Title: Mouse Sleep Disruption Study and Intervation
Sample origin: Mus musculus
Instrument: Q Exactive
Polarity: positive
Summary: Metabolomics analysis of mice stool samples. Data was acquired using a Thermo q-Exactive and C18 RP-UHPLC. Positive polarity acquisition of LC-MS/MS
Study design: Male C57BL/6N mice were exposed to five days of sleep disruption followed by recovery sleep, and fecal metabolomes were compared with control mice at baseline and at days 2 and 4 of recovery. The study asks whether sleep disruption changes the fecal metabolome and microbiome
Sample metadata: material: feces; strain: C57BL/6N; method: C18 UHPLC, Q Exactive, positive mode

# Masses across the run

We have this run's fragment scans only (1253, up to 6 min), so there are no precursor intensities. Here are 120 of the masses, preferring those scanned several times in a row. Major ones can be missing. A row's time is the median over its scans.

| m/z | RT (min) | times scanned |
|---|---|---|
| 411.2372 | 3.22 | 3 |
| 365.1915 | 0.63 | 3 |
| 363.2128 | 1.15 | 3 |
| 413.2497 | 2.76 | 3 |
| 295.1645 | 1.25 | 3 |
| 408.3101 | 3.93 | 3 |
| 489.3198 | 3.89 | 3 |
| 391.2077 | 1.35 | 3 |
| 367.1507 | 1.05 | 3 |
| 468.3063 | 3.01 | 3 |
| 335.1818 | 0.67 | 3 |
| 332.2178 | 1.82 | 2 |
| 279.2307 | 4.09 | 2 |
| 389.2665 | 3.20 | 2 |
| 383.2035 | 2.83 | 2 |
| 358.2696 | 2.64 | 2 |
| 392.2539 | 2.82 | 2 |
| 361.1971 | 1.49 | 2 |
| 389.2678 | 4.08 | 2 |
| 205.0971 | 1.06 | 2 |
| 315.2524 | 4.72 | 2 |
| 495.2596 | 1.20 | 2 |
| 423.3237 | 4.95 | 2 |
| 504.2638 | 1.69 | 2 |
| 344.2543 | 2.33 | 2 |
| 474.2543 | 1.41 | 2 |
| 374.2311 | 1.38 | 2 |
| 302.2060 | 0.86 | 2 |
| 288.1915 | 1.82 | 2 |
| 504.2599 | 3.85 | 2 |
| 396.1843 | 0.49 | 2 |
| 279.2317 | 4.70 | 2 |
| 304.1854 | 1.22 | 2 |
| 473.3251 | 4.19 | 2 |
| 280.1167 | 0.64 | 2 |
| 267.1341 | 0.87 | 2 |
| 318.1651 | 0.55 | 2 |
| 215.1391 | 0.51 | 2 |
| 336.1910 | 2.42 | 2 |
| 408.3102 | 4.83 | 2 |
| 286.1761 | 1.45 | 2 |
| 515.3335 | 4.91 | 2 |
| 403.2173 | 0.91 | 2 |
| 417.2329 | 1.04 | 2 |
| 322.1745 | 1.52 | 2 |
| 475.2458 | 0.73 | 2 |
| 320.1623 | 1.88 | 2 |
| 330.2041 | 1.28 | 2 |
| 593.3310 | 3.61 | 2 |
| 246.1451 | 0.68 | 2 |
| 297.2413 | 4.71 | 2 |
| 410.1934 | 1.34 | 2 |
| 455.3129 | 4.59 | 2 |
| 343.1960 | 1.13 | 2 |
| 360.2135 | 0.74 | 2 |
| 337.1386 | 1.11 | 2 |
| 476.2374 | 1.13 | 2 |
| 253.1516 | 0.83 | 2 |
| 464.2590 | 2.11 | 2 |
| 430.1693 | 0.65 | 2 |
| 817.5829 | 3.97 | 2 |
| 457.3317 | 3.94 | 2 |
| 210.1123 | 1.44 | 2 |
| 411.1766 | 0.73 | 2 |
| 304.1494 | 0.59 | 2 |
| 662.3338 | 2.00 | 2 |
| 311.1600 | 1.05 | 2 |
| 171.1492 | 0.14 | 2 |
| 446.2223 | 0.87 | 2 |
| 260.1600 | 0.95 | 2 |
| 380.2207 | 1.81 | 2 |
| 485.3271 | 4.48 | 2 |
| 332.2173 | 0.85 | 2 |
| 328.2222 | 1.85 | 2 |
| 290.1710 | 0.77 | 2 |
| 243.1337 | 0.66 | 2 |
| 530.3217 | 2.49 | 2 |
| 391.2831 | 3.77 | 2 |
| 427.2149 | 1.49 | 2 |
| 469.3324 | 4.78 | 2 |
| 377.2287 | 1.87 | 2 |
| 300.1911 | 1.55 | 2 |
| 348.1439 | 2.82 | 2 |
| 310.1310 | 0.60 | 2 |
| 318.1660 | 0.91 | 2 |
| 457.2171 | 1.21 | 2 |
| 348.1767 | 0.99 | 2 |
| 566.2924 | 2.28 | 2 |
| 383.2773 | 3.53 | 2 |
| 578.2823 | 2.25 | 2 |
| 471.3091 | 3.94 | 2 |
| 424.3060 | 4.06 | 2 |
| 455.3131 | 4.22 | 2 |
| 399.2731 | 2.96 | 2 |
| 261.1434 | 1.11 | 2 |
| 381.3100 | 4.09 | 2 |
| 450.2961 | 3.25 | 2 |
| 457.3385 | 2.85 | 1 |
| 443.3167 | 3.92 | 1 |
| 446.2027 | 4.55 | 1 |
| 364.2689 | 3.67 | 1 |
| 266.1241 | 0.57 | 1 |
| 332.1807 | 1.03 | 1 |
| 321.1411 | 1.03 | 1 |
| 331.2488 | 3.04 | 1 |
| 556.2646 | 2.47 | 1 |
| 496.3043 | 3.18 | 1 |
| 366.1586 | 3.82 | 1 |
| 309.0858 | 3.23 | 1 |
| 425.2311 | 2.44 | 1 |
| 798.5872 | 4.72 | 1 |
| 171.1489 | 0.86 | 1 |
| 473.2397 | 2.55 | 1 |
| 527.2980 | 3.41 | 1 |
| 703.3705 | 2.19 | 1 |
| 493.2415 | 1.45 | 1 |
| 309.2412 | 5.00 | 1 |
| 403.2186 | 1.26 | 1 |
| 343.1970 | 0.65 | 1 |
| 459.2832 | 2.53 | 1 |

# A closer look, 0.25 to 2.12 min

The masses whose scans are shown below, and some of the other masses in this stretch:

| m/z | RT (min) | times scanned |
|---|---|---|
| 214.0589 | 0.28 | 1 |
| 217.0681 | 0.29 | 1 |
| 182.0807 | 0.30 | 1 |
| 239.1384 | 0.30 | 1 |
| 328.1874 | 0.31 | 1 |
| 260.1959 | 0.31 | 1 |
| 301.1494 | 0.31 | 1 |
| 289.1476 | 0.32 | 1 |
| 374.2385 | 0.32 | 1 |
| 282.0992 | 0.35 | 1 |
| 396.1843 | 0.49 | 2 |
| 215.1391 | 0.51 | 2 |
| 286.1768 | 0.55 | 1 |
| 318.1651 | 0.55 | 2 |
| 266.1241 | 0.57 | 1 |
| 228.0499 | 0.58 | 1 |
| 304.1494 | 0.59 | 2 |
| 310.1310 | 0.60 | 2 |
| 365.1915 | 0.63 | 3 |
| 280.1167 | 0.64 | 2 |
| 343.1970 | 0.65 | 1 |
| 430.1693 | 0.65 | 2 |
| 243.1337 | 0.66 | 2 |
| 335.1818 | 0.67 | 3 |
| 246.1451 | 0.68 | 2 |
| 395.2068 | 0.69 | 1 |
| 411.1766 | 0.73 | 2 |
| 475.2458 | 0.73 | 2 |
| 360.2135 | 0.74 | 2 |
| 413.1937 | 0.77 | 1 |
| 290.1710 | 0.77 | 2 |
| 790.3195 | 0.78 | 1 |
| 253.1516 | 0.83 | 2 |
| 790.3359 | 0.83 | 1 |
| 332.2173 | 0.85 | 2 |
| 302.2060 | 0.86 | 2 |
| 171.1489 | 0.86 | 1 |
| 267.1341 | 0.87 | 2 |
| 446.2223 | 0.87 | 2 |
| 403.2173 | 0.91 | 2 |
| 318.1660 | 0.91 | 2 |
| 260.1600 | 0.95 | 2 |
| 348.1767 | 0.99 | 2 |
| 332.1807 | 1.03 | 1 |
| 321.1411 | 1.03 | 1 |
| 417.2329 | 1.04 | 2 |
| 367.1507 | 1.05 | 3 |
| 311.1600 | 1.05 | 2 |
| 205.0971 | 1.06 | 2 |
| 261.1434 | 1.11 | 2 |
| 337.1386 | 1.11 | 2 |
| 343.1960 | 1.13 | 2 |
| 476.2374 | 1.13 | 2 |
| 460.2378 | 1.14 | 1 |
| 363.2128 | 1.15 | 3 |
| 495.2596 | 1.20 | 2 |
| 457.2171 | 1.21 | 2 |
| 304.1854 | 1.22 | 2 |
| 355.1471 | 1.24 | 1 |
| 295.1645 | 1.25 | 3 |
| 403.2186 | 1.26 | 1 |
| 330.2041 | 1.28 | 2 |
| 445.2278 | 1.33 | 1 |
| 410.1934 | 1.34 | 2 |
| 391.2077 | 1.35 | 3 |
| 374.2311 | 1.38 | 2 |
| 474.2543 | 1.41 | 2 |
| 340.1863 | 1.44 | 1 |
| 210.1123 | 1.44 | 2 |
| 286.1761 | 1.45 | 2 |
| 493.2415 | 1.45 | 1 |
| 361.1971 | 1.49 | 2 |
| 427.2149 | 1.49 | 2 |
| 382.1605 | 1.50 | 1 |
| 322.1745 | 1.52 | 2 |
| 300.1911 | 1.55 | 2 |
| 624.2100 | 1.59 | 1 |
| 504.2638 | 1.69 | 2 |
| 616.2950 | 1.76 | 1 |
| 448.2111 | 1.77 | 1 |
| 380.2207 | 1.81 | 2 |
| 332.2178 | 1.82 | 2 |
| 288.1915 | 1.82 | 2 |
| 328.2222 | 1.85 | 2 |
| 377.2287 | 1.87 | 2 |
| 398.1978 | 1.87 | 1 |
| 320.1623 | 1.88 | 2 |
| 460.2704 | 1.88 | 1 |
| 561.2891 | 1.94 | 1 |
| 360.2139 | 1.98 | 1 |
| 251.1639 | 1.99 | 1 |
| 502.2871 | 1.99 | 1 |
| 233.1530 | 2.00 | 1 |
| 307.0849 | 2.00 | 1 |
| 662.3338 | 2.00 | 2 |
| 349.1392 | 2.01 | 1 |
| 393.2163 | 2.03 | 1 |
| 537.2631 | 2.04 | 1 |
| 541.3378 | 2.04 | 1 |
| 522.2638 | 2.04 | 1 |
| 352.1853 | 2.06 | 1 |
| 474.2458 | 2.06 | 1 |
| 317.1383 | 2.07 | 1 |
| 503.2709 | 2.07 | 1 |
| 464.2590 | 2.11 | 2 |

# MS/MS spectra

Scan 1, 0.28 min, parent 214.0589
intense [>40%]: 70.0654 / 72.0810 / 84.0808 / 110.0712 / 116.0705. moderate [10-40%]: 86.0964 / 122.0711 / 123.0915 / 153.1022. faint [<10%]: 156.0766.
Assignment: Peaks explained: 116.0705 C5H10NO2+, 110.0712 C5H8N3+, 86.0964 C5H12N+, 84.0808 C5H10N+, 72.0810 C4H10N+, 70.0654 C4H8N+. Ion formula probably C6H13KN3O3+. Confidence 0.54.
Possible structures for C6H13N3O3 [M+K]+ (probability): Citrulline, NC(=O)NCCCC(N)C(=O)O, p=0.36; not listed, p=0.64

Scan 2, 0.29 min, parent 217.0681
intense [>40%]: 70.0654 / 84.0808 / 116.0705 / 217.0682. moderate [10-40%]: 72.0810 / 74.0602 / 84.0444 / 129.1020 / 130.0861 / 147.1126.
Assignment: Low-mass fragments fit 84.0444 C4H6NO+, 74.0602 C3H8NO+, 70.0654 C4H8N+. Commonly read as 84.0444 (glutamate or glutamine fragment), 70.0654 (proline immonium), though other structures fit.

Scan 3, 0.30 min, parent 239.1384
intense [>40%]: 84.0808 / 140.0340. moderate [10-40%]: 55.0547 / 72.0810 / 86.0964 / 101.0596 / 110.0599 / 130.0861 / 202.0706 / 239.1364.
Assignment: Ion formula probably C12H19N2O3+. Confidence 0.59.

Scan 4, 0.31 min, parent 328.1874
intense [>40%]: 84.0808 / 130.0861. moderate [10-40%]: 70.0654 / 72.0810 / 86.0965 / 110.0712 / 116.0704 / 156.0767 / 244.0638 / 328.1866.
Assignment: Ion formula probably C15H26N3O5+. Confidence 0.59.

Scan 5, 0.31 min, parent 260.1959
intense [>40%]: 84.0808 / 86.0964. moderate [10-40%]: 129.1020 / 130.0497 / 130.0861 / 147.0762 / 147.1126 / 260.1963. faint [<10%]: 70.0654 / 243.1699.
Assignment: C12H26N3O3+; most likely C12H25N3O3 as [M+H]+. No structure assigned. Confidence 0.95. Likely class: Carboxylic acids and derivatives.
Possible structures for C12H25N3O3 [M+H]+ (probability): isoleucyl-lysine, CCC(C)C(N)C(=O)NC(CCCCN)C(=O)O, p=0.20; leucyllysine, CC(C)CC(N)C(=O)NC(CCCCN)C(=O)O, p=0.12; not listed, p=0.68

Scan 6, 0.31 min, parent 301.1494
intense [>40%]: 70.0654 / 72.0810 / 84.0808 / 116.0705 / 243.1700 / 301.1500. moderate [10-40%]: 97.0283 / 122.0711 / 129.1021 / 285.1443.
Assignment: Ion formula probably C12H21N4O5+. Another ion of the same compound would help confirm this. Confidence 0.63.

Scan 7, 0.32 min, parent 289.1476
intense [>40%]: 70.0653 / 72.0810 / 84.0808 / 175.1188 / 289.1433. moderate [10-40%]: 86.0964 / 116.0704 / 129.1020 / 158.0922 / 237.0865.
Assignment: Low-mass fragments fit 116.0704 C5H10NO2+, 86.0964 C5H12N+, 84.0808 C5H10N+, 72.0810 C4H10N+, 70.0653 C4H8N+. Commonly read as 86.0964 (leucine or isoleucine immonium), 84.0808 (lysine or pipecolate immonium), 70.0653 (proline immonium), though other structures fit.

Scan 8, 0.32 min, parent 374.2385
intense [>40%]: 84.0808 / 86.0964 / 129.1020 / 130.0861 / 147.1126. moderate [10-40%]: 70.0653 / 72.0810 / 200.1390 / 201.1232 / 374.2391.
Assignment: Assigned ions: 147.1126 C6H15N2O2+, 86.0964 C5H12N+, 84.0808 C5H10N+, 70.0653 C4H8N+. Tentatively asparagylleucyllysine, CC(C)CC(NC(=O)C(N)CC(N)=O)C(=O)NC(CCCCN)C(=O)O or a related isomer (C16H31N5O5, [M+H]+). Confidence 0.51.
Possible structures for C16H31N5O5 [M+H]+ (probability): asparagylleucyllysine, CC(C)CC(NC(=O)C(N)CC(N)=O)C(=O)NC(CCCCN)C(=O)O, p=0.21; asparagylisoleucyllysine, CCC(C)C(NC(=O)C(N)CC(N)=O)C(=O)NC(CCCCN)C(=O)O, p=0.07; not listed, p=0.72

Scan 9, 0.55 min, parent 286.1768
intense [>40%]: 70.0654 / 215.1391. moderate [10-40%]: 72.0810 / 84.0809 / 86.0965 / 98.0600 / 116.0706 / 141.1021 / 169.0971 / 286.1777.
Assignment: Tentatively Ala-Pro-Val, CC(N)C(=O)N1CCCC1C(=O)NC(C(=O)O)C(C)C or a related isomer (C13H23N3O4, [M+H]+). Confidence 0.58.

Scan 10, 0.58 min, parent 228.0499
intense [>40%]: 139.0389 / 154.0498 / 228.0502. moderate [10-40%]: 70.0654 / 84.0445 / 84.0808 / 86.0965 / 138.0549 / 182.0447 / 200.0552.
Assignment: Assigned ions: 154.0498 C7H8NO3+, 139.0389 C7H7O3+. Composition C9H10NO6+; not identified further. Confidence 0.99.

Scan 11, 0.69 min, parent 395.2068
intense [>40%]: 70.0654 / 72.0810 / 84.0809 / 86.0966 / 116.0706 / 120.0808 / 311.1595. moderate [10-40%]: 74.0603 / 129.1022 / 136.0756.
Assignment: Low-mass fragments fit 116.0706 C5H10NO2+, 86.0966 C5H12N+, 84.0809 C5H10N+, 72.0810 C4H10N+, 70.0654 C4H8N+. Commonly read as 86.0966 (leucine or isoleucine immonium), 84.0809 (lysine or pipecolate immonium), 70.0654 (proline immonium), though other structures fit.

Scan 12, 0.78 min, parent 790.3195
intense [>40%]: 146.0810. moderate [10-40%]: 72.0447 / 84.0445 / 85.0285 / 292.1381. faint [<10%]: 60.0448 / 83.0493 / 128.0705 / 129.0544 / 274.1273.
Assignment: Low-mass fragments fit 146.0810 C6H12NO3+, 85.0285 C4H5O2+, 84.0445 C4H6NO+, 72.0447 C3H6NO+, 60.0448 C2H6NO+. Commonly read as 84.0445 (glutamate or glutamine fragment), though other structures fit.

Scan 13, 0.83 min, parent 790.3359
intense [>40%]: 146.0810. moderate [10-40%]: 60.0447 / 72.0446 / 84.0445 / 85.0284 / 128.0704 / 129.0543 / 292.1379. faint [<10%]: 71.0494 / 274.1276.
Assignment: Low-mass fragments fit 146.0810 C6H12NO3+, 85.0284 C4H5O2+, 84.0445 C4H6NO+, 72.0446 C3H6NO+, 60.0447 C2H6NO+. Commonly read as 84.0445 (glutamate or glutamine fragment), though other structures fit.

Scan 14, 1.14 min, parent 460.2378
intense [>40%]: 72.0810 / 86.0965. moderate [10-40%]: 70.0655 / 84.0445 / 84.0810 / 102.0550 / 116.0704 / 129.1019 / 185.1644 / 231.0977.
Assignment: C19H34N5O8+; most likely C19H33N5O8 as [M+H]+. No structure assigned. Confidence 0.90.

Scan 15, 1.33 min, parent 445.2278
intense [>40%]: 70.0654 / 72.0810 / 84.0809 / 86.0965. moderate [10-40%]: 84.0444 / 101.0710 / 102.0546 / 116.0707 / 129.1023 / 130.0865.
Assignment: C19H33N4O8+; most likely C19H32N4O8 as [M+H]+. No structure assigned. A better scan would help confirm this. Confidence 0.72.

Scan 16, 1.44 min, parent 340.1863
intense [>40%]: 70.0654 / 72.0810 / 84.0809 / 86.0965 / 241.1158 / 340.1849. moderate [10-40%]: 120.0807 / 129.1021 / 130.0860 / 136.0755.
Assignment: C14H27N3NaO5+; most likely C14H27N3O5 as [M+Na]+. No structure assigned. Confidence 0.92.

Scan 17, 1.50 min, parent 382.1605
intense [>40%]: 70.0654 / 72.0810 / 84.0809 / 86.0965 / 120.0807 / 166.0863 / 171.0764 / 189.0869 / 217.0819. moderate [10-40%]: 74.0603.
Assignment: C17H24N3O7+; most likely C17H23N3O7 as [M+H]+. No structure assigned. Confidence 0.95.
Possible structures for C17H23N3O7 [M+H]+ (probability): Asp-Thr-Phe, CC(O)C(NC(=O)C(N)CC(=O)O)C(=O)NC(Cc1ccccc1)C(=O)O, p=0.09; Ser-Glu-Phe, NC(CO)C(=O)NC(CCC(=O)O)C(=O)NC(Cc1ccccc1)C(=O)O, p=0.07; Glu-Ser-Phe, NC(CCC(=O)O)C(=O)NC(CO)C(=O)NC(Cc1ccccc1)C(=O)O, p=0.04; not listed, p=0.80

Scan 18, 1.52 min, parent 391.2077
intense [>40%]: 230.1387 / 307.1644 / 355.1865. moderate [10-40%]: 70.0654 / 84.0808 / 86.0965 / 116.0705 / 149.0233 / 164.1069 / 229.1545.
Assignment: C17H31N2O8+; most likely C17H30N2O8 as [M+H]+. No structure assigned. Confidence 0.94.
Possible structures for C17H30N2O8 [M+H]+ (probability): CC(C)CC(NCC(=O)C(O)C(O)C(O)CO)C(=O)N1CCCC1C(=O)O (in silico), p=0.15; not listed, p=0.85

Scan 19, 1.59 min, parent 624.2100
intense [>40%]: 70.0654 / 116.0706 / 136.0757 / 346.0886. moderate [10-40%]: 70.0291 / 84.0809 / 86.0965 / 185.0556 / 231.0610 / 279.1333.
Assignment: C26H34N5O13+; most likely C26H33N5O13 as [M+H]+. No structure assigned. Confidence 0.99.

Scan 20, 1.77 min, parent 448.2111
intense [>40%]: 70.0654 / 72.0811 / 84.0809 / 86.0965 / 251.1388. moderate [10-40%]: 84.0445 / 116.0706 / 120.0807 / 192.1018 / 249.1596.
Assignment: Ranked ion formulas (unconfirmed): C19H34N3O7S+, score 0.19. Low-mass fragments fit 116.0706 C5H10NO2+, 86.0965 C5H12N+, 84.0809 C5H10N+, 72.0811 C4H10N+, 70.0654 C4H8N+. Commonly read as 86.0965 (leucine or isoleucine immonium), 84.0809 (lysine or pipecolate immonium), 70.0654 (proline immonium), though other structures fit.

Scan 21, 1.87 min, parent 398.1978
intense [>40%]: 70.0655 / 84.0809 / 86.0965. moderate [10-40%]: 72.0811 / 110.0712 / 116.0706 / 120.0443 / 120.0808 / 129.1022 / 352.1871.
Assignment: Low-mass fragments fit 116.0706 C5H10NO2+, 86.0965 C5H12N+, 84.0809 C5H10N+, 72.0811 C4H10N+, 70.0655 C4H8N+. Commonly read as 86.0965 (leucine or isoleucine immonium), 84.0809 (lysine or pipecolate immonium), 70.0655 (proline immonium), though other structures fit.

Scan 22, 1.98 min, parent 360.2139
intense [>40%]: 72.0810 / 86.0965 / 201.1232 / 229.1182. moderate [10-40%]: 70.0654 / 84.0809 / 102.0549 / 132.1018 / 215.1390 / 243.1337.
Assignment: Ion formula probably C16H30N3O6+. A better scan would help confirm this. Confidence 0.73.

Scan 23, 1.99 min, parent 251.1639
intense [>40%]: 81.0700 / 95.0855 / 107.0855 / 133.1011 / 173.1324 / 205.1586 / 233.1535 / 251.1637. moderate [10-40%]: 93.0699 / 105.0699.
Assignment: Precursor loses H2O to 233.1535, CH2O2 to 205.1586. Low-mass fragments fit 173.1324 C13H17+, 133.1011 C10H13+, 107.0855 C8H11+, 95.0855 C7H11+, 81.0700 C6H9+.

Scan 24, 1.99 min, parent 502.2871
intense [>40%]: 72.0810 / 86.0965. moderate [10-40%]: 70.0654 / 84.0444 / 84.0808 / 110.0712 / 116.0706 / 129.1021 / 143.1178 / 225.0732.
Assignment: Fragments: 86.0965 C5H12N+, 72.0810 C4H10N+. Ion formula probably C22H40N5O8+. Confidence 0.68.

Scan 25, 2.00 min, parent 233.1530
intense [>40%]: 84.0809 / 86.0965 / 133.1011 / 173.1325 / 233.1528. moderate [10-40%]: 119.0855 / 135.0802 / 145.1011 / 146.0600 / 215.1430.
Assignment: Precursor loses H2O to 215.1430, C2H4O2 to 173.1325. Low-mass fragments fit 173.1325 C13H17+, 145.1011 C11H13+, 133.1011 C10H13+, 86.0965 C5H12N+, 84.0809 C5H10N+. Commonly read as 86.0965 (leucine or isoleucine immonium), 84.0809 (lysine or pipecolate immonium), though other structures fit.

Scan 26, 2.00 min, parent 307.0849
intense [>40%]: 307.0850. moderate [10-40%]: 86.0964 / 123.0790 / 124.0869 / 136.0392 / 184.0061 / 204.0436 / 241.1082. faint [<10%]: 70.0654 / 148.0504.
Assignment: Assigned ions: 241.1082 C13H13N4O+, 204.0436 C6H10N3O3S+, 184.0061 C7H6NO3S+, 124.0869 C6H10N3+. [M+H]+ of C13H14N4O3S, probably Cc1cc(C)nc(NS(=O)(=O)c2ccc(NC=O)cc2)n1. Confidence 0.71.
Possible structures for C13H14N4O3S [M+H]+ (probability): Cc1cc(C)nc(NS(=O)(=O)c2ccc(NC=O)cc2)n1, p=0.71; not listed, p=0.29

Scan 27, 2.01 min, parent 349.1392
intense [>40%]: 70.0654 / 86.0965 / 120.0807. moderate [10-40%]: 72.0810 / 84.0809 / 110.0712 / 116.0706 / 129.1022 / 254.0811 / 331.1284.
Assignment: Ranked ion formulas (unconfirmed): C17H21N2O6+, score 0.86. The first would be C17H20N2O6 as [M+H]+. Precursor loses H2O to 331.1284. Low-mass fragments fit 116.0706 C5H10NO2+, 86.0965 C5H12N+, 84.0809 C5H10N+, 72.0810 C4H10N+, 70.0654 C4H8N+. Commonly read as 86.0965 (leucine or isoleucine immonium), 84.0809 (lysine or pipecolate immonium), 70.0654 (proline immonium), though other structures fit.

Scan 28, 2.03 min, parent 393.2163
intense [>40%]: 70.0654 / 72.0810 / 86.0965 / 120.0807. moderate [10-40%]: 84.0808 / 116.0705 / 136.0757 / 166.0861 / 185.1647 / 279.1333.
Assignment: Likely Val-Gln-Phe, CC(C)C(N)C(=O)NC(CCC(N)=O)C(=O)NC(Cc1ccccc1)C(=O)O or a close isomer (C19H28N4O5, [M+H]+). Confidence 0.71.

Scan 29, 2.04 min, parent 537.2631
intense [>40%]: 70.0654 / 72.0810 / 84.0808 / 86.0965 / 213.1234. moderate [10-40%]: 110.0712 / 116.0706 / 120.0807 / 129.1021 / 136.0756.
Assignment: Low-mass fragments fit 116.0706 C5H10NO2+, 86.0965 C5H12N+, 84.0808 C5H10N+, 72.0810 C4H10N+, 70.0654 C4H8N+. Commonly read as 86.0965 (leucine or isoleucine immonium), 84.0808 (lysine or pipecolate immonium), 70.0654 (proline immonium), though other structures fit.

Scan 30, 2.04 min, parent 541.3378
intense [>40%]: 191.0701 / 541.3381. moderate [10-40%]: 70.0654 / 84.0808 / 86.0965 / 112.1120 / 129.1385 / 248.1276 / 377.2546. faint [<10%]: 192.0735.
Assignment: C30H45N4O5+; most likely C30H44N4O5 as [M+H]+. No structure assigned. Confidence 0.89.

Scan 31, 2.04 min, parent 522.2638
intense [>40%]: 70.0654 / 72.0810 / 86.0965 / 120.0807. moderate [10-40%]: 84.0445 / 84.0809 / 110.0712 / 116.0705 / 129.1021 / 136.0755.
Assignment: Low-mass fragments fit 86.0965 C5H12N+, 84.0809 C5H10N+, 84.0445 C4H6NO+, 72.0810 C4H10N+, 70.0654 C4H8N+. Commonly read as 86.0965 (leucine or isoleucine immonium), 84.0809 (lysine or pipecolate immonium), 84.0445 (glutamate or glutamine fragment), though other structures fit.

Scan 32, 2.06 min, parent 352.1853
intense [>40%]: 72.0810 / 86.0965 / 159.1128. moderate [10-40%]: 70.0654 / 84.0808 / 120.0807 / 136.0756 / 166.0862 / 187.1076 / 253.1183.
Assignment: Peaks explained: 187.1076 C8H15N2O3+, 159.1128 C7H15N2O2+, 86.0965 C5H12N+, 72.0810 C4H10N+. Tentatively Val-Ser-Phe, CC(C)C(N)C(=O)NC(CO)C(=O)NC(Cc1ccccc1)C(=O)O or a related isomer (C17H25N3O5, [M+H]+). Confidence 0.70.

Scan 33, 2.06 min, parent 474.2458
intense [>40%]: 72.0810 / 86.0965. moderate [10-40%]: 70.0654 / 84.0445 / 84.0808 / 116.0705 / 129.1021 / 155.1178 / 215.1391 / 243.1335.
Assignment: Low-mass fragments fit 116.0705 C5H10NO2+, 86.0965 C5H12N+, 84.0808 C5H10N+, 72.0810 C4H10N+, 70.0654 C4H8N+. Commonly read as 86.0965 (leucine or isoleucine immonium), 84.0808 (lysine or pipecolate immonium), 70.0654 (proline immonium), though other structures fit.

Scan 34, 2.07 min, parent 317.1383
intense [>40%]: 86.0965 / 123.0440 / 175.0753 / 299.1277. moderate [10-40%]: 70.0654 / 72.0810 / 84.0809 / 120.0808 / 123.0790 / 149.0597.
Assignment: Ranked ion formulas (unconfirmed): C12H22N4O4P+, score 0.10. Precursor loses H2O to 299.1277. Low-mass fragments fit 86.0965 C5H12N+, 84.0809 C5H10N+, 72.0810 C4H10N+, 70.0654 C4H8N+. Commonly read as 86.0965 (leucine or isoleucine immonium), 84.0809 (lysine or pipecolate immonium), 70.0654 (proline immonium), though other structures fit.

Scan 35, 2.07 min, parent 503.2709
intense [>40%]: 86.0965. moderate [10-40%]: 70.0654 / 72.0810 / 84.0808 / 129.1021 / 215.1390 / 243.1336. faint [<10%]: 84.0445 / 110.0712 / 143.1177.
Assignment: Peaks explained: 243.1336 C11H19N2O4+, 215.1390 C10H19N2O3+, 86.0965 C5H12N+, 84.0808 C5H10N+, 72.0810 C4H10N+, 70.0654 C4H8N+. Ion formula probably C22H39N4O9+. Confidence 0.74.

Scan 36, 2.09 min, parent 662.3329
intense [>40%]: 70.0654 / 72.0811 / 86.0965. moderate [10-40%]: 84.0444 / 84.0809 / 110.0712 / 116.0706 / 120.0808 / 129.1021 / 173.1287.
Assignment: Ion formula probably C27H48N7O12+. Another ion of the same compound would help confirm this. Confidence 0.59.

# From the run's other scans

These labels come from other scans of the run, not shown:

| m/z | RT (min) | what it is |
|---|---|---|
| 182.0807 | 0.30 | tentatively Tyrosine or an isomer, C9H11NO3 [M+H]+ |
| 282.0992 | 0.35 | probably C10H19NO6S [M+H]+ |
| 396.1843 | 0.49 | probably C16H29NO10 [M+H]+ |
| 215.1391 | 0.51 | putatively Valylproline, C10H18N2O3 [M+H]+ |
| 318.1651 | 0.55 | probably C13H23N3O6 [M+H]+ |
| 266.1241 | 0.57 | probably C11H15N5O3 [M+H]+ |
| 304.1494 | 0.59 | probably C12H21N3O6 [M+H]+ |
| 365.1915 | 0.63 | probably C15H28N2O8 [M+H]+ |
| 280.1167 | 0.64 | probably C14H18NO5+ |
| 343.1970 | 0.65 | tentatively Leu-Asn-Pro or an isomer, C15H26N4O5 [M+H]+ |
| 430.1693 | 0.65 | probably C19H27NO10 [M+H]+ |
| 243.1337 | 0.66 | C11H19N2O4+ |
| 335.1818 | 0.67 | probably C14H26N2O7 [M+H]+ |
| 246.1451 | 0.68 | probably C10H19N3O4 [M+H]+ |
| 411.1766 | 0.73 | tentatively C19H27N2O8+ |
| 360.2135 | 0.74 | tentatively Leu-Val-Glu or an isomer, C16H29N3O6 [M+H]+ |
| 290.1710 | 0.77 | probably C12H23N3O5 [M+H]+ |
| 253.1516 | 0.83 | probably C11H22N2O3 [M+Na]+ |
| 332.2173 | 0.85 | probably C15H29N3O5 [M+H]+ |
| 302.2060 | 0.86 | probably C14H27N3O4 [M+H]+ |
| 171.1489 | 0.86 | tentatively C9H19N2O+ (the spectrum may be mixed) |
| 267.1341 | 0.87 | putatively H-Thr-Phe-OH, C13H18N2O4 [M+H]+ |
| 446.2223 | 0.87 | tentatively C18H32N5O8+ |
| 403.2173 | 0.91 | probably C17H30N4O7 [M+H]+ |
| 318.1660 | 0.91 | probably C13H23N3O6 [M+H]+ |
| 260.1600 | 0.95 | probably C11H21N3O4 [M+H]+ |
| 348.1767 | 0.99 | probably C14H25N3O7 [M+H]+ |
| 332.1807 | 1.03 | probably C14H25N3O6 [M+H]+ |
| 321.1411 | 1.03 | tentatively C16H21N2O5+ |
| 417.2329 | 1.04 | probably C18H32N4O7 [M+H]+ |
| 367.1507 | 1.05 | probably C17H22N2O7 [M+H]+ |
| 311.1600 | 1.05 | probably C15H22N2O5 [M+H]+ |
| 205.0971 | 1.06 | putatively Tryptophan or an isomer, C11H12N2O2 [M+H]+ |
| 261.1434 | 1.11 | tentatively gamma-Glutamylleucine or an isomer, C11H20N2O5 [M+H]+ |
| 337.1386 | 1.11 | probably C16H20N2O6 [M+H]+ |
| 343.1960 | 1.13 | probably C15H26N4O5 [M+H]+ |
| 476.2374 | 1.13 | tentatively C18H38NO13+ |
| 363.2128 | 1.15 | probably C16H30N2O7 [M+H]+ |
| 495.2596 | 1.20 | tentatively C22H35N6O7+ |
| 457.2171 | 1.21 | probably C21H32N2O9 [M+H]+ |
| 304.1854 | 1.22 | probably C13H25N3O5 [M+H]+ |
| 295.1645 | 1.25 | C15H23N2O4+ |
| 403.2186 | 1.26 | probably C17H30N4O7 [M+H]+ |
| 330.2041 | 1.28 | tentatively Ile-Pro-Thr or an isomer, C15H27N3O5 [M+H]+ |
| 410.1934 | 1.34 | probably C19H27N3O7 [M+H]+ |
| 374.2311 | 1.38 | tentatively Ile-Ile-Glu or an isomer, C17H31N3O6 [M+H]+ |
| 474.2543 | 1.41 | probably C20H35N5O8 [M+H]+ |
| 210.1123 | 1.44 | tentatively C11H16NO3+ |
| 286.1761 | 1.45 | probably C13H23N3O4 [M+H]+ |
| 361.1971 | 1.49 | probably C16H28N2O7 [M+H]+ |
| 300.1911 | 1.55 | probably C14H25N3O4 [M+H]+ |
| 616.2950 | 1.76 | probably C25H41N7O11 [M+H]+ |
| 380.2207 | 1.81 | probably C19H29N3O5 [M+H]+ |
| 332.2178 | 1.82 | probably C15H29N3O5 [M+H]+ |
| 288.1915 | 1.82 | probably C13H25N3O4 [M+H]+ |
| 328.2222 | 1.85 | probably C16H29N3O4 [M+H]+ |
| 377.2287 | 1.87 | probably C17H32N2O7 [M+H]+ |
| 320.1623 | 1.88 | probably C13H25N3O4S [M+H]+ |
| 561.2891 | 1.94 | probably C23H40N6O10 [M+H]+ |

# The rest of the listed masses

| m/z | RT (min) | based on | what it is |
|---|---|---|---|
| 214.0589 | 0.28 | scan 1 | tentatively C6H13KN3O3+ |
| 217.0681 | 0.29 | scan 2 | not assigned |
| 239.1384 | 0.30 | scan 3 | tentatively C12H19N2O3+ |
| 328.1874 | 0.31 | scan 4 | tentatively C15H26N3O5+ |
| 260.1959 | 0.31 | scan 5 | probably C12H25N3O3 [M+H]+ |
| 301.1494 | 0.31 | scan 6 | tentatively C12H21N4O5+ |
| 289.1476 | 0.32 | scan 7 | not assigned |
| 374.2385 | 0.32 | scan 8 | tentatively asparagylleucyllysine or an isomer, C16H31N5O5 [M+H]+ |
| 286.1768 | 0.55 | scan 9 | tentatively Ala-Pro-Val or an isomer, C13H23N3O4 [M+H]+ |
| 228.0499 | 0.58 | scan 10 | C9H10NO6+ |
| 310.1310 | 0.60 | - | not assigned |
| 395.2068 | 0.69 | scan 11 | not assigned |
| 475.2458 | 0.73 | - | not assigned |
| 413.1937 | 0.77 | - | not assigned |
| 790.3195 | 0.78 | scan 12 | not assigned |
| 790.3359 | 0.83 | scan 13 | not assigned |
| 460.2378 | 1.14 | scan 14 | probably C19H33N5O8 [M+H]+ |
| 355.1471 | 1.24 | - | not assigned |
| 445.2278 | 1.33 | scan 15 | probably C19H32N4O8 [M+H]+ |
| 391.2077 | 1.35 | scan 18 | probably C17H30N2O8 [M+H]+ |
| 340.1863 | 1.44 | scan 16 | probably C14H27N3O5 [M+Na]+ |
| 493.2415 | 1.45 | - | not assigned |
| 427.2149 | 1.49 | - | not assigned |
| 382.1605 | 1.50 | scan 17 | probably C17H23N3O7 [M+H]+ |
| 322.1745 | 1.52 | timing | probably [M+Na]+ of the molecule that gives 300.1911 (C14H25N3O4) |
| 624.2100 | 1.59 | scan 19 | probably C26H33N5O13 [M+H]+ |
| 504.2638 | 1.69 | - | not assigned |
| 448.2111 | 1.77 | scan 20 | not assigned |
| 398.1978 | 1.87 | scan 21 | not assigned |
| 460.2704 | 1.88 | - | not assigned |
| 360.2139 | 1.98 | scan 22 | tentatively C16H30N3O6+ |
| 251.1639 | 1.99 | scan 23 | not assigned |
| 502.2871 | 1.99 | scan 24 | tentatively C22H40N5O8+ |
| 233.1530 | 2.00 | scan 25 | not assigned |
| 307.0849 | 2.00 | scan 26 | likely Cc1cc(C)nc(NS(=O)(=O)c2ccc(NC=O)cc2)n1, C13H14N4O3S [M+H]+ |
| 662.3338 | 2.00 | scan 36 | tentatively C27H48N7O12+ |
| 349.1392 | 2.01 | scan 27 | not assigned |
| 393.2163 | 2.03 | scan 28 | likely Val-Gln-Phe or an isomer, C19H28N4O5 [M+H]+ |
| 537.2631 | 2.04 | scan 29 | not assigned |
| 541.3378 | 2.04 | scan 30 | probably C30H44N4O5 [M+H]+ |
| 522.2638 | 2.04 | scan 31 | not assigned |
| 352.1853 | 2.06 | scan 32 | tentatively Val-Ser-Phe or an isomer, C17H25N3O5 [M+H]+ |
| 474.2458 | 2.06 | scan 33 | not assigned |
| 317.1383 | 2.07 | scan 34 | not assigned |
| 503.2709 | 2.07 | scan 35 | tentatively C22H39N4O9+ |
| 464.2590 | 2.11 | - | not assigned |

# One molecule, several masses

- At 1.55 min, 2 masses probably come from one molecule, C14H25N3O4: 300.1911 [M+H]+ and 322.1745 [M+Na]+.